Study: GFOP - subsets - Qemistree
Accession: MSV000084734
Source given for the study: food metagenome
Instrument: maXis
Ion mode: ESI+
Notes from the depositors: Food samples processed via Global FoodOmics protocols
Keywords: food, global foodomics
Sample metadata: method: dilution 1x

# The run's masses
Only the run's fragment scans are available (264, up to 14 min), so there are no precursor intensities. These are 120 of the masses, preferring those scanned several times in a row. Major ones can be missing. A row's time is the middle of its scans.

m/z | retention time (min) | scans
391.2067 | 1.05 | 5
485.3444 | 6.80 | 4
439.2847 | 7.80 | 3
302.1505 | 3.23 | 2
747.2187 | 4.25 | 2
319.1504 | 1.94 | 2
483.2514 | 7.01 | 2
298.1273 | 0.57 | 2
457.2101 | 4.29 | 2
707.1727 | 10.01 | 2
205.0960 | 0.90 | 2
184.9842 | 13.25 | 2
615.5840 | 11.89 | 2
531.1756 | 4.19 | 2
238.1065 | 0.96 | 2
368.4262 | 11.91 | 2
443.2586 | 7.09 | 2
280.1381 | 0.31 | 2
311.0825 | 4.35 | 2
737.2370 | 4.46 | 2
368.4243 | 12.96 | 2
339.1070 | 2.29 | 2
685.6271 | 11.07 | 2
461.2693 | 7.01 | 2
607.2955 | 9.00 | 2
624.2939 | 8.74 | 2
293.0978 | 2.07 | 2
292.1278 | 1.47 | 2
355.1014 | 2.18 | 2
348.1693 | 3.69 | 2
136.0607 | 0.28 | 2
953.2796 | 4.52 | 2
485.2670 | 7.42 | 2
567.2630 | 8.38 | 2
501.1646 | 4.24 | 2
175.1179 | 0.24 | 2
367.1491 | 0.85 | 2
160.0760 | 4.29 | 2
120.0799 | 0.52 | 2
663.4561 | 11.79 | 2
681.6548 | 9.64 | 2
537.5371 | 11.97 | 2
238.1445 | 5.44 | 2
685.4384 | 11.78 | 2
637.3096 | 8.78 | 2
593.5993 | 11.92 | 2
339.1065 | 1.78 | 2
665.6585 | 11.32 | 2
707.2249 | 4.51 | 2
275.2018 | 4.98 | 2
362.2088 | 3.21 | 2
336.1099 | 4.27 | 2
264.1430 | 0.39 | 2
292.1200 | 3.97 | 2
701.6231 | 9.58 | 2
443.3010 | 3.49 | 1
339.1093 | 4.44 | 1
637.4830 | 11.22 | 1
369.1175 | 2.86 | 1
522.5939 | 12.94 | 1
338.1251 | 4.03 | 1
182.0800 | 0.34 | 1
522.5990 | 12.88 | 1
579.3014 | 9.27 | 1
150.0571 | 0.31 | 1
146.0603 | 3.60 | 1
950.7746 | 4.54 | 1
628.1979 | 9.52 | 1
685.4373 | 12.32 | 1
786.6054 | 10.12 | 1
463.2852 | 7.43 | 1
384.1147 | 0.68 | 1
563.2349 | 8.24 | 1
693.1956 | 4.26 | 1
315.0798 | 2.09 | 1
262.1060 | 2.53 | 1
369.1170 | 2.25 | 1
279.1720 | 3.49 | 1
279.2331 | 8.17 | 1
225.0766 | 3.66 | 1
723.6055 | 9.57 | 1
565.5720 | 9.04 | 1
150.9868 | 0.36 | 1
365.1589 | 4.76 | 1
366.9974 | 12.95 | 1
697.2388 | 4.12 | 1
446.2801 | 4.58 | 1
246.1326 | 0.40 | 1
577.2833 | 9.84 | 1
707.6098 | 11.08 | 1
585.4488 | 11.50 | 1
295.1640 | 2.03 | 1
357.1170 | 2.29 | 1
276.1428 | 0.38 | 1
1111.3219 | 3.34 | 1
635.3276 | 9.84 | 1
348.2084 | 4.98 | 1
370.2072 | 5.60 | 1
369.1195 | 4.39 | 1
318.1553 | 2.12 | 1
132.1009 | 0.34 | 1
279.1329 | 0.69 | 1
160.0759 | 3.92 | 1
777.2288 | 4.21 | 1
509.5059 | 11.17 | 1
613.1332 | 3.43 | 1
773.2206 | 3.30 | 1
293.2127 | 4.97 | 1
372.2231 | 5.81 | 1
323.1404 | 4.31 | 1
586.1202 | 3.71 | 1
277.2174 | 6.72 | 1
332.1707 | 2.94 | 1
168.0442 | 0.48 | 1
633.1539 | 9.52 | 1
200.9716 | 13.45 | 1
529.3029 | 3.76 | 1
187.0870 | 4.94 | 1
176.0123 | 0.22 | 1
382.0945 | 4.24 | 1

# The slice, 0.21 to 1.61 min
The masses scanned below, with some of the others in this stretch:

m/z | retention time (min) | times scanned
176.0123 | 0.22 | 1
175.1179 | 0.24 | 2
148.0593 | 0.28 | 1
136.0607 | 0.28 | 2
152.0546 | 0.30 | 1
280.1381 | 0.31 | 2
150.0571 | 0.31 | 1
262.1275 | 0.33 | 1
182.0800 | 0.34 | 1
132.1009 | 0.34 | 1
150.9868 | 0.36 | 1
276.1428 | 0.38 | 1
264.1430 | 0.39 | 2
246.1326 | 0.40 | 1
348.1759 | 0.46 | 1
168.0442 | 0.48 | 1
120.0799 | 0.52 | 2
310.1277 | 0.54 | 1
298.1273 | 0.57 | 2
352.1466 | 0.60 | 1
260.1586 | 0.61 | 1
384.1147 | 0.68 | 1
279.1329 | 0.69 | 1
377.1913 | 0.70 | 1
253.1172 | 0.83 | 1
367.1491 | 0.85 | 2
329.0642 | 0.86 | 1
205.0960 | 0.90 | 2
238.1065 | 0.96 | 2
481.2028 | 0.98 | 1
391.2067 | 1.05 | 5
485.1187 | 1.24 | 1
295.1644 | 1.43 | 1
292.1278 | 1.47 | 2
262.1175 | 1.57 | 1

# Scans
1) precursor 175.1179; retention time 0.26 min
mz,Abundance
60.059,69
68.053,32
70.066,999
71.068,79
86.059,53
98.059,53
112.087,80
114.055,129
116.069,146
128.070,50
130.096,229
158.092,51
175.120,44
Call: [M+H]+ of C6H14N4O2, probably Arginine, NC(N)=NCCCC(N)C(=O)O. Estimated probability 0.84.
Ranked candidates for C6H14N4O2 [M+H]+: 0.84 Arginine, NC(N)=NCCCC(N)C(=O)O | 0.16 not listed
Peak assignments: 70.066 C4H8N+ | 86.059 C4H8NO+ (loss of C2H7N3O) | 98.059 C5H8NO+ (loss of CH7N3O) | 112.087 C5H10N3+ (loss of CH5NO2) | 114.055 C5H8NO2+ (loss of CH7N3) | 130.096 C5H12N3O+ (loss of CH3NO) | 158.092 C6H12N3O2+ (loss of NH3) | 175.120 C6H15N4O2+ precursor

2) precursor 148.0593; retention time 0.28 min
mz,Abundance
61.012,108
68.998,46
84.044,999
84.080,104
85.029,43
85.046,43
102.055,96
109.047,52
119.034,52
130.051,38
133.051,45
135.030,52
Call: glutamic acid, NC(CCC(=O)O)C(=O)O; C5H9NO4, [M+H]+. No standard was run. Estimated probability 0.96. Class: Carboxylic acids and derivatives.
Ranked candidates for C5H9NO4 [M+H]+: 0.96 glutamic acid, NC(CCC(=O)O)C(=O)O | 0.04 not listed
Peak assignments: 68.998 C3HO2+ | 84.044 C4H6NO+ (loss of CH2O2 + H2O) | 85.029 C4H5O2+ (loss of CH5NO2) | 102.055 C4H8NO2+ (loss of CH2O2) | 119.034 C4H7O4+ (loss of CH3N)

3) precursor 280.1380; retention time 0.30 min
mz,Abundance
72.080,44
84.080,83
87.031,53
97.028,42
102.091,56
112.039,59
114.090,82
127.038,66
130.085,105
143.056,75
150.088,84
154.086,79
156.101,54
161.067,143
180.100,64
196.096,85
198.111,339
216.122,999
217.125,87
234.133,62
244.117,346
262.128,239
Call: C11H22NO7+; most likely C11H21NO7 as [M+H]+. No structure assigned. Estimated probability 0.99. Class: Carboxylic acids and derivatives.
Ranked candidates for C11H21NO7 [M+H]+: 0.22 CC(C)C(NCC(=O)C(O)C(O)C(O)CO)C(=O)O | 0.20 N-(1-Deoxy-1-fructosyl)valine, CC(C)C(NCC1(O)OC(CO)C(O)C1O)C(=O)O | 0.19 N-(1-deoxy-fructopyranos-1-yl)-valine betaine, CC(C)C(NCC1(O)OCC(O)C(O)C1O)C(=O)O | 0.08 CC(C)C(NC(C=O)C(O)C(O)C(O)CO)C(=O)O | 0.31 not listed
Peak assignments: 72.080 C4H10N+ | 84.080 C5H10N+ | 97.028 C5H5O2+ | 102.091 C5H12NO+ | 112.039 C5H6NO2+ | 114.090 C6H12NO+ | 127.038 C6H7O3+ | 130.085 C6H12NO2+ | 154.086 C8H12NO2+ | 156.101 C8H14NO2+ | 196.096 C10H14NO3+ | 198.111 C10H16NO3+ | 216.122 C10H18NO4+ (loss of CH2O2 + H2O) | 234.133 C10H20NO5+ (loss of CH2O2) | 244.117 C11H18NO5+ (loss of 2 H2O) | 262.128 C11H20NO6+ (loss of H2O)

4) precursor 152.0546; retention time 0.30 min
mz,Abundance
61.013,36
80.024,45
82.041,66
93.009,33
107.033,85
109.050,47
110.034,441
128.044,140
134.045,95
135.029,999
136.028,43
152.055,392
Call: The ion is C5H6N5O+. Estimated probability 1.00. Class: Imidazopyrimidines.
Peak assignments: 80.024 C3H2N3+ (loss of C2H4N2O) | 82.041 C3H4N3+ (loss of C2H2N2O) | 109.050 C4H5N4+ (loss of HNCO) | 110.034 C4H4N3O+ (loss of CH2N2) | 134.045 C5H4N5+ (loss of H2O) | 135.029 C5H3N4O+ (loss of NH3)

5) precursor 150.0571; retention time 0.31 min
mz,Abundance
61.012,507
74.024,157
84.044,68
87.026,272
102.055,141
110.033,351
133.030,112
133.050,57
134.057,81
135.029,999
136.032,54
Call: Tentative composition C5H12NO2S+. A better scan would help confirm this. Some main peaks are unassigned, so the spectrum may be mixed.

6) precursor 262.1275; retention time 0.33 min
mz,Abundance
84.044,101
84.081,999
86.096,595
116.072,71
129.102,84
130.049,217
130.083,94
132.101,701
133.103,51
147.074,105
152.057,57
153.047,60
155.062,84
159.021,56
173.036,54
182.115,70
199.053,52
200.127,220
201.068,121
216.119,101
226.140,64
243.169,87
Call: C11H20NO6+; most likely C11H19NO6 as [M+H]+. No structure assigned. Estimated probability 0.74.
Peak assignments: 84.044 C4H6NO+ | 84.081 C5H10N+ | 86.096 C5H12N+ | 116.072 C5H10NO2+ | 130.049 C5H8NO3+ | 132.101 C6H14NO2+ | 152.057 C4H10NO5+ | 200.127 C10H18NO3+ (loss of CH2O3)

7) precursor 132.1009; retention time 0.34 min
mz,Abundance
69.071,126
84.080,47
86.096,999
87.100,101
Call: C6H14NO2+; most likely C6H13NO2 as [M+H]+. No structure assigned. Estimated probability 0.75. Class: Carboxylic acids and derivatives.
Ranked candidates for C6H13NO2 [M+H]+: 0.18 Isoleucine, CCC(C)C(N)C(=O)O | 0.08 Leucine, CC(C)CC(N)C(=O)O | 0.05 Norleucine, CCCCC(N)C(=O)O | 0.69 not listed
Peak assignments: 69.071 C5H9+ (loss of CH5NO2) | 84.080 C5H10N+ (loss of CH4O2) | 86.096 C5H12N+ (loss of CH2O2)

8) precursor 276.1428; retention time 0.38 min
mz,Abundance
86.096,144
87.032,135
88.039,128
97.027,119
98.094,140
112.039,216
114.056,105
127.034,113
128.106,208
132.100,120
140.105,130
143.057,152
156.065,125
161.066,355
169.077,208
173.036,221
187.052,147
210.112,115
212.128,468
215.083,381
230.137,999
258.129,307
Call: The ion is C12H22NO6+. Estimated probability 1.00. Class: Carboxylic acids and derivatives.
Ranked candidates for C12H23NO7 [M+H-H2O]+: 0.17 CC(C)CC(NCC(=O)C(O)C(O)C(O)CO)C(=O)O | 0.16 CC(C)CC(NC(C=O)C(O)C(O)C(O)CO)C(=O)O | 0.67 not listed
Peak assignments: 86.096 C5H12N+ | 88.039 C3H6NO2+ | 97.027 C5H5O2+ | 112.039 C5H6NO2+ | 114.056 C5H8NO2+ | 128.106 C7H14NO+ | 156.065 C7H10NO3+ | 210.112 C11H16NO3+ | 212.128 C11H18NO3+ (loss of CH2O2 + H2O) | 230.137 C11H20NO4+ (loss of CH2O2)

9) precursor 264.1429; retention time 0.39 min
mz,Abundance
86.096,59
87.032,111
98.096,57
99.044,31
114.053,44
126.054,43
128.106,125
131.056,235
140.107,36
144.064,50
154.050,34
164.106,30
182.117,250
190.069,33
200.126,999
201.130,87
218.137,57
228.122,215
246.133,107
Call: C11H22NO6+; most likely C11H21NO6 as [M+H]+. No structure assigned. Estimated probability 0.99. Class: Carboxylic acids and derivatives.
Ranked candidates for C11H21NO6 [M+H]+: 0.19 CC(C)CC(NCC(=O)C(O)C(O)CO)C(=O)O | 0.16 CC(C)CC(NCC1(O)OCC(O)C1O)C(=O)O (in silico) | 0.65 not listed
Peak assignments: 86.096 C5H12N+ | 98.096 C6H12N+ | 114.053 C5H8NO2+ | 126.054 C6H8NO2+ | 128.106 C7H14NO+ | 144.064 C6H10NO3+ | 182.117 C10H16NO2+ | 200.126 C10H18NO3+ (loss of CH2O2 + H2O) | 218.137 C10H20NO4+ (loss of CH2O2) | 228.122 C11H18NO4+ (loss of 2 H2O) | 246.133 C11H20NO5+ (loss of H2O)

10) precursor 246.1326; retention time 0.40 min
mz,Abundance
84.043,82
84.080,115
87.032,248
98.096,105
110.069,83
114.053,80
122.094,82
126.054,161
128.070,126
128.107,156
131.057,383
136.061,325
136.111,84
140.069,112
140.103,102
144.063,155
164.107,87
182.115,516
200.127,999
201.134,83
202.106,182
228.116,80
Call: Elutes with scan 9, and the two masses fit one molecule, C11H21NO6, as [M+H]+ there and [M+H-H2O]+ here. That would make the ion C11H20NO5+.
Ranked candidates for C11H19NO5 [M+H]+: 0.11 CC(C)CC(C(=O)O)N1CC(O)CC1C(=O)O | 0.89 not listed
Peak assignments: 84.043 C4H6NO+ | 84.080 C5H10N+ | 98.096 C6H12N+ | 114.053 C5H8NO2+ | 126.054 C6H8NO2+ | 128.070 C6H10NO2+ | 128.107 C7H14NO+ | 136.061 C4H10NO4+ | 136.111 C9H14N+ | 140.069 C7H10NO2+ | 164.107 C10H14NO+ | 200.127 C10H18NO3+ (loss of CH2O2) | 202.106 C9H16NO4+ (loss of C2H4O)

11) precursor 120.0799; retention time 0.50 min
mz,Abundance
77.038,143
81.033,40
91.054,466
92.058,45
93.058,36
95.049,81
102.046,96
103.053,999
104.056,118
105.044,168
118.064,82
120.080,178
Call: The ion is C8H10N+. Estimated probability 1.00.
Peak assignments: 77.038 C6H5+ (loss of C2H5N) | 91.054 C7H7+ (loss of CH3N) | 103.053 C8H7+ (loss of NH3) | 120.080 C8H10N+ precursor

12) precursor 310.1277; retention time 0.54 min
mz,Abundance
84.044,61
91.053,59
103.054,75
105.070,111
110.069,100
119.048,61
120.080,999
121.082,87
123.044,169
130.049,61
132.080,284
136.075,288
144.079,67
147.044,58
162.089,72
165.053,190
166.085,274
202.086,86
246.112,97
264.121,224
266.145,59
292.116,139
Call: The ion is C15H20NO6+. Estimated probability 0.99.
Peak assignments: 84.044 C4H6NO+ | 91.053 C7H7+ | 103.054 C8H7+ | 105.070 C8H9+ | 119.048 C8H7O+ | 120.080 C8H10N+ | 123.044 C7H7O2+ | 130.049 C5H8NO3+ | 132.080 C9H10N+ | 136.075 C8H10NO+ | 147.044 C9H7O2+ | 166.085 C9H12NO2+ | 202.086 C12H12NO2+ | 246.112 C14H16NO3+ (loss of CH2O2 + H2O) | 264.121 C14H18NO4+ (loss of CH2O2) | 292.116 C15H18NO5+ (loss of H2O)

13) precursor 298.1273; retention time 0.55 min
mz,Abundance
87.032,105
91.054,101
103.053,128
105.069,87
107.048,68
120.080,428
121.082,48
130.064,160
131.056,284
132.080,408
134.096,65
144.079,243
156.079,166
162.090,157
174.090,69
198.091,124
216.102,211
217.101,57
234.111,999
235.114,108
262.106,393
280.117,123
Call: C14H20NO6+; most likely C14H19NO6 as [M+H]+. No structure assigned. Estimated probability 0.99. Class: Carboxylic acids and derivatives.
Ranked candidates for C14H19NO6 [M+H]+: 0.28 O=C(O)C(Cc1ccccc1)NCC1(O)OCC(O)C1O | 0.05 O=CC(NC(Cc1ccccc1)C(=O)O)C(O)C(O)CO (in silico) | 0.03 O=C(O)C(Cc1ccccc1)N=CC(O)C(O)C(O)CO (in silico) | 0.64 not listed
Peak assignments: 91.054 C7H7+ | 103.053 C8H7+ | 105.069 C8H9+ | 107.048 C7H7O+ | 120.080 C8H10N+ | 130.064 C9H8N+ | 132.080 C9H10N+ | 134.096 C9H12N+ | 144.079 C10H10N+ | 156.079 C11H10N+ | 162.090 C10H12NO+ | 174.090 C11H12NO+ | 198.091 C13H12NO+ | 216.102 C13H14NO2+ | 234.111 C13H16NO3+ (loss of CH2O2 + H2O) | 262.106 C14H16NO4+ (loss of 2 H2O) | 280.117 C14H18NO5+ (loss of H2O)

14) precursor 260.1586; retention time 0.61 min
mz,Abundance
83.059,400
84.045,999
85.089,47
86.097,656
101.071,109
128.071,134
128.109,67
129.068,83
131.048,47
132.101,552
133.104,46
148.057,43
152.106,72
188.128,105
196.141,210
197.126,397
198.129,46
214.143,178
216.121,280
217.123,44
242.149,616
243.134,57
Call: Tentatively Gln-Leu, CC(C)CC(NC(=O)C(N)CCC(N)=O)C(=O)O or a related isomer (C11H21N3O4, [M+H]+). Estimated probability 0.53. Class: Carboxylic acids and derivatives.
Peak assignments: 83.059 C4H7N2+ | 84.045 C4H6NO+ | 86.097 C5H12N+ | 101.071 C4H9N2O+ | 128.071 C6H10NO2+ | 128.109 C7H14NO+ | 132.101 C6H14NO2+ | 152.106 C9H14NO+ | 188.128 C9H18NO3+ (loss of C2H4N2O) | 216.121 C10H18NO4+ (loss of CH4N2) | 242.149 C11H20N3O3+ (loss of H2O) | 243.134 C11H19N2O4+ (loss of NH3)

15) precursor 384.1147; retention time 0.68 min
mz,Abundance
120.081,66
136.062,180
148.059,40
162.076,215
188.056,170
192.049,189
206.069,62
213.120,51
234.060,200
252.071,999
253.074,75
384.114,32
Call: S-N6-succinyladenosine, O=C(O)CC(Nc1ncnc2c1ncn2C1OC(CO)C(O)C1O)C(=O)O; C14H17N5O8, [M+H]+. No standard was run. Estimated probability 0.96. Class: Purine nucleosides.
Ranked candidates for C14H17N5O8 [M+H]+: 0.96 S-N6-succinyladenosine, O=C(O)CC(Nc1ncnc2c1ncn2C1OC(CO)C(O)C1O)C(=O)O | 0.04 not listed
Peak assignments: 120.081 C8H10N+ | 148.059 C5H10NO4+ | 206.069 C8H8N5O2+ | 384.114 C14H18N5O8+ precursor

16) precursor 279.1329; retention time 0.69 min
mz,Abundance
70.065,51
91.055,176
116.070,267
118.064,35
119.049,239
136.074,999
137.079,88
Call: Likely tyrosyl-proline, NC(Cc1ccc(O)cc1)C(=O)N1CCCC1C(=O)O or a close isomer (C14H18N2O4, [M+H]+). Estimated probability 0.77. Class: Carboxylic acids and derivatives.
Peak assignments: 70.065 C4H8N+ | 91.055 C7H7+ | 116.070 C5H10NO2+ | 119.049 C8H7O+ | 136.074 C8H10NO+

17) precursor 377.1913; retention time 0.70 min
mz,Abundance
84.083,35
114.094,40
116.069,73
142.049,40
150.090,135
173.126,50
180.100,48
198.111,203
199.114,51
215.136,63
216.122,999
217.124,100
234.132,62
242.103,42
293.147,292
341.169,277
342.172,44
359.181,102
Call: C16H29N2O8+; most likely C16H28N2O8 as [M+H]+. No structure assigned. Estimated probability 0.99. Class: Carboxylic acids and derivatives.
Ranked candidates for C16H28N2O8 [M+H]+: 0.14 CC(C)C(NCC(=O)C(O)C(O)C(O)CO)C(=O)N1CCCC1C(=O)O (in silico) | 0.86 not listed
Peak assignments: 142.049 C6H8NO3+ | 150.090 C9H12NO+ | 198.111 C10H16NO3+ | 216.122 C10H18NO4+ | 234.132 C10H20NO5+ | 242.103 C11H16NO5+ | 341.169 C16H25N2O6+ (loss of 2 H2O) | 359.181 C16H27N2O7+ (loss of H2O)

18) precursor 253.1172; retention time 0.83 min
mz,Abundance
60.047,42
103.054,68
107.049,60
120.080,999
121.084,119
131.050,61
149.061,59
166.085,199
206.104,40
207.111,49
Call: Tentatively Ser-phe, NC(CO)C(=O)NC(Cc1ccccc1)C(=O)O or a related isomer (C12H16N2O4, [M+H]+). Estimated probability 0.67.
Peak assignments: 103.054 C8H7+ | 107.049 C7H7O+ | 120.080 C8H10N+ | 131.050 C9H7O+ | 149.061 C9H9O2+ | 166.085 C9H12NO2+ (loss of C3H5NO2) | 207.111 C11H15N2O2+ (loss of CH2O2)

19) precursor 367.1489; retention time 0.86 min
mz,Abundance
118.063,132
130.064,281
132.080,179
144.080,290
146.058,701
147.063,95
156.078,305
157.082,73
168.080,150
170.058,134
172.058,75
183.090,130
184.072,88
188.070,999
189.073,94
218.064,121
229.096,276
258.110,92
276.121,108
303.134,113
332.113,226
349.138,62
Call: [M+H]+ of C17H22N2O7, probably 1-beta-D-Glucopyranosyl-L-tryptophan, NC(Cc1cn(C2OC(CO)C(O)C(O)C2O)c2ccccc12)C(=O)O. Estimated probability 0.71. Class: Nucleoside and nucleotide analogues.
Ranked candidates for C17H22N2O7 [M+H]+: 0.71 1-beta-D-Glucopyranosyl-L-tryptophan, NC(Cc1cn(C2OC(CO)C(O)C(O)C2O)c2ccccc12)C(=O)O | 0.09 Tryptophan 2-C-mannoside, NC(Cc1c(C2OC(CO)C(O)C(O)C2O)[nH]c2ccccc12)C(=O)O | 0.20 not listed
Peak assignments: 130.064 C9H8N+ indolylmethyl (quinolinium) | 132.080 C9H10N+ | 144.080 C10H10N+ | 168.080 C12H10N+ | 183.090 C12H11N2+ | 188.070 C11H10NO2+ | 218.064 C8H12NO6+ | 229.096 C13H13N2O2+ | 303.134 C16H19N2O4+ (loss of CH2O2 + H2O) | 332.113 C17H18NO6+ (loss of H2O + NH3) | 349.138 C17H21N2O6+ (loss of H2O)

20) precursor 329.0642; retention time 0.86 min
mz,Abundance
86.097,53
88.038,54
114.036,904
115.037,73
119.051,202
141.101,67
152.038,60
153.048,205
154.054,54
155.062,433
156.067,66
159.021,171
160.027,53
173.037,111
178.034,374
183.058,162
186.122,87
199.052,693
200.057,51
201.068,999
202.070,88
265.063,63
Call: Tentative composition C15H14NaO7+. This ion alone may not settle the call. Estimated probability 0.58.
Peak assignments: 119.051 C8H7O+

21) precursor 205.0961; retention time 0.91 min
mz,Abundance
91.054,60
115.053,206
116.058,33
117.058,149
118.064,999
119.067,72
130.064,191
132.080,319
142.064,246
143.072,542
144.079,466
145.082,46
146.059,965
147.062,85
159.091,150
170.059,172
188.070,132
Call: [M+H]+ of C11H12N2O2, probably Tryptophan, NC(Cc1c[nH]c2ccccc12)C(=O)O. Estimated probability 0.72. Class: Indoles and derivatives.
Ranked candidates for C11H12N2O2 [M+H]+: 0.72 Tryptophan, NC(Cc1c[nH]c2ccccc12)C(=O)O | 0.28 not listed
Peak assignments: 91.054 C7H7+ | 115.053 C9H7+ (loss of C2H6N2O2) | 118.064 C8H8N+ (piece *c1c[nH]c2ccccc12) | 130.064 C9H8N+ indolylmethyl (quinolinium) | 132.080 C9H10N+ (piece *Cc1c[nH]c2ccccc12) | 142.064 C10H8N+ (loss of CH5NO2) | 144.079 C10H10N+ (loss of CH3NO2) | 146.059 C9H8NO+ (loss of C2H5NO) | 159.091 C10H11N2+ tryptophan immonium | 170.059 C11H8NO+ (loss of H2O + NH3) | 188.070 C11H10NO2+ (loss of NH3)

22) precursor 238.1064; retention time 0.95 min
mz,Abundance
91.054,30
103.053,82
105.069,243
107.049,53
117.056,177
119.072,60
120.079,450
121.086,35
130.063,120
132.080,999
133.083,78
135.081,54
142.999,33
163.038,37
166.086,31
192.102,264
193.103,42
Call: Tentatively 2-[(2-methoxyacetyl)amino]-3-phenylpropanoic acid, COCC(=O)NC(Cc1ccccc1)C(=O)O or a related isomer (C12H15NO4, [M+H]+). Estimated probability 0.51. Class: Carboxylic acids and derivatives.
Ranked candidates for C12H15NO4 [M+H]+: 0.34 2-[(2-methoxyacetyl)amino]-3-phenylpropanoic acid, COCC(=O)NC(Cc1ccccc1)C(=O)O | 0.05 N-lactoyl-phenylalanine, CC(O)C(=O)NC(Cc1ccccc1)C(=O)O | 0.61 not listed
Peak assignments: 103.053 C8H7+ | 105.069 C8H9+ | 107.049 C7H7O+ | 117.056 C5H9O3+ | 120.079 C8H10N+ | 132.080 C9H10N+ | 135.081 C9H11O+ | 192.102 C11H14NO2+ (loss of CH2O2)

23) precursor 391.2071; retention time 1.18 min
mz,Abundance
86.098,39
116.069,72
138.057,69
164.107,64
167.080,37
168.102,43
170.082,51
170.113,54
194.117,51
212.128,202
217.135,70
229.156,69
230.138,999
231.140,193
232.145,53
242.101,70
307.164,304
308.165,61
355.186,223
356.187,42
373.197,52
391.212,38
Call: C17H31N2O8+; most likely C17H30N2O8 as [M+H]+. No structure assigned. Estimated probability 0.93.
Ranked candidates for C17H30N2O8 [M+H]+: 0.17 CC(C)CC(NCC(=O)C(O)C(O)C(O)CO)C(=O)N1CCCC1C(=O)O (in silico) | 0.03 CCC(C)C(NCC(=O)C(O)C(O)C(O)CO)C(=O)N1CCCC1C(=O)O (in silico) | 0.80 not listed
Peak assignments: 164.107 C10H14NO+ | 168.102 C9H14NO2+ | 170.082 C8H12NO3+ | 194.117 C11H16NO2+ | 212.128 C11H18NO3+ | 229.156 C11H21N2O3+ | 230.138 C11H20NO4+ | 242.101 C11H16NO5+ | 307.164 C16H23N2O4+ | 355.186 C17H27N2O6+ (loss of 2 H2O) | 373.197 C17H29N2O7+ (loss of H2O)

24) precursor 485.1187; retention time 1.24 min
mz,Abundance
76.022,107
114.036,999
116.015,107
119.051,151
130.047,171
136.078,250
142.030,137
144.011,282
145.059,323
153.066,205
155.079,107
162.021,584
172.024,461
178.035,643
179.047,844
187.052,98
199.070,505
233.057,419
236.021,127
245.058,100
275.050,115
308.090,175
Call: Tentatively Sulforaphane-glutathione, C[S+]([O-])CCCCN=C(S)SCC(NC(=O)CCC(N)C(=O)O)C(=O)NCC(=O)O or a related isomer (C16H28N4O7S3, [M+H]+). Estimated probability 0.66. Class: Carboxylic acids and derivatives.
Peak assignments: 76.022 C2H6NS+ | 114.036 C5H8NS+ | 144.011 C5H6NO2S+ | 153.066 C7H9N2O2+ | 162.021 C5H8NO3S+

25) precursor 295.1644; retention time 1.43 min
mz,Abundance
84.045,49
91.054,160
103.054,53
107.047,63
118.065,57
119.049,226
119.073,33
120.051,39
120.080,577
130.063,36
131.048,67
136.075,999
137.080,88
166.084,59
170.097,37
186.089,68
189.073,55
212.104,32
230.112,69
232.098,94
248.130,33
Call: Tentatively H-Tyr-Leu-OH, CC(C)CC(NC(=O)C(N)Cc1ccc(O)cc1)C(=O)O or a related isomer (C15H22N2O4, [M+H]+). Estimated probability 0.61.
Peak assignments: 84.045 C4H6NO+ | 91.054 C7H7+ | 103.054 C8H7+ | 107.047 C2H7N2O3+ | 118.065 C8H8N+ | 119.049 C8H7O+ | 120.080 C8H10N+ | 131.048 C9H7O+ | 136.075 C8H10NO+ | 232.098 C13H14NO3+

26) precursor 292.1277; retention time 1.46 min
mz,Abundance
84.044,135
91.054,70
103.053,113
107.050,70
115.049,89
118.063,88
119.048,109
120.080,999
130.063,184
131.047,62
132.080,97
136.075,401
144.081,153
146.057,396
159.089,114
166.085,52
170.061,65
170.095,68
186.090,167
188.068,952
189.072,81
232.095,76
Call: The ion is C14H18N3O4+. Estimated probability 0.99. Class: Carboxylic acids and derivatives.
Peak assignments: 84.044 C4H6NO+ | 91.054 C7H7+ | 103.053 C8H7+ | 107.050 C7H7O+ | 115.049 C4H7N2O2+ | 119.048 C8H7O+ | 120.080 C8H10N+ | 131.047 C4H7N2O3+ | 132.080 C9H10N+ | 136.075 C8H10NO+ | 144.081 C10H10N+ | 166.085 C9H12NO2+ | 170.061 C11H8NO+ | 186.090 C12H12NO+ | 188.068 C6H10N3O4+ | 232.095 C13H14NO3+ (loss of CH4N2O)

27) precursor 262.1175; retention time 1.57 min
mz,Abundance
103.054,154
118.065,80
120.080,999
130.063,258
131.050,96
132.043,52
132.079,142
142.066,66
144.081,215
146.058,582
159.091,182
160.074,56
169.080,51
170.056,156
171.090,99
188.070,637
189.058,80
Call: Tentatively Glycyl-tryptophan, NCC(=O)NC(Cc1c[nH]c2ccccc12)C(=O)O or a related isomer (C13H15N3O3, [M+H]+). Estimated probability 0.70. Class: Carboxylic acids and derivatives.
Peak assignments: 103.054 C8H7+ | 118.065 C8H8N+ | 120.080 C8H10N+ | 131.050 C9H7O+ | 132.043 C8H6NO+ | 142.066 C10H8N+ | 144.081 C10H10N+ | 146.058 C4H8N3O3+ | 159.091 C10H11N2+ | 160.074 C10H10NO+ | 170.056 C6H8N3O3+ (loss of C7H8) | 171.090 C11H11N2+ (loss of C2H5NO3) | 188.070 C11H10NO2+ (loss of C2H6N2O)

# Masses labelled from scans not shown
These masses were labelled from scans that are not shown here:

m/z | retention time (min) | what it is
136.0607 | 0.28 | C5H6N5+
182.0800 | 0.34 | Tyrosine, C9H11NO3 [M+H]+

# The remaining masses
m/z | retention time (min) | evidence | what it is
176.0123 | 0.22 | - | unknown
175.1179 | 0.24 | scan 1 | likely Arginine, C6H14N4O2 [M+H]+
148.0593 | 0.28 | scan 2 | glutamic acid, C5H9NO4 [M+H]+
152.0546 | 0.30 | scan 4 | C5H6N5O+
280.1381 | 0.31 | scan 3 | probably C11H21NO7 [M+H]+
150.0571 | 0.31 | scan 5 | tentatively C5H12NO2S+ (the spectrum may be mixed)
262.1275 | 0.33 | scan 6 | probably C11H19NO6 [M+H]+
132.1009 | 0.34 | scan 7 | probably C6H13NO2 [M+H]+
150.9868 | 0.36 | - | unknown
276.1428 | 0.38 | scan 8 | C12H22NO6+
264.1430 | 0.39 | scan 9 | probably C11H21NO6 [M+H]+
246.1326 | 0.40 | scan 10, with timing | probably [M+H-H2O]+ of the molecule that gives 264.1430 (C11H21NO6)
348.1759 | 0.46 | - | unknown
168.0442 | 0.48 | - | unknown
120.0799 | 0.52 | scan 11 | C8H10N+
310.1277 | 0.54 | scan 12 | C15H20NO6+
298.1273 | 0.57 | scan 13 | probably C14H19NO6 [M+H]+
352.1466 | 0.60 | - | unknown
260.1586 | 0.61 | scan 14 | tentatively Gln-Leu or an isomer, C11H21N3O4 [M+H]+
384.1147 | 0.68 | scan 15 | S-N6-succinyladenosine, C14H17N5O8 [M+H]+
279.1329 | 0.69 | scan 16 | likely tyrosyl-proline or an isomer, C14H18N2O4 [M+H]+
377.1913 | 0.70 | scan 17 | probably C16H28N2O8 [M+H]+
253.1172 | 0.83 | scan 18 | tentatively Ser-phe or an isomer, C12H16N2O4 [M+H]+
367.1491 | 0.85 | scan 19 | likely 1-beta-D-Glucopyranosyl-L-tryptophan, C17H22N2O7 [M+H]+
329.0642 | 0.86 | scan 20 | tentatively C15H14NaO7+
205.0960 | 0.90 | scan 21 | likely Tryptophan, C11H12N2O2 [M+H]+
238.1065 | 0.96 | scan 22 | tentatively 2-[(2-methoxyacetyl)amino]-3-phenylpropanoic acid or an isomer, C12H15NO4 [M+H]+
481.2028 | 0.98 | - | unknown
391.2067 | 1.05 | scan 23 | probably C17H30N2O8 [M+H]+
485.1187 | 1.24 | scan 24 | tentatively Sulforaphane-glutathione or an isomer, C16H28N4O7S3 [M+H]+
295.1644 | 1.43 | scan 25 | tentatively H-Tyr-Leu-OH or an isomer, C15H22N2O4 [M+H]+
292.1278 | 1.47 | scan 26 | C14H18N3O4+
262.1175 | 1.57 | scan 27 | tentatively Glycyl-tryptophan or an isomer, C13H15N3O3 [M+H]+

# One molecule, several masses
- At 0.39 min, 2 masses probably come from one molecule, C11H21NO6: 264.1430 [M+H]+ and 246.1326 [M+H-H2O]+.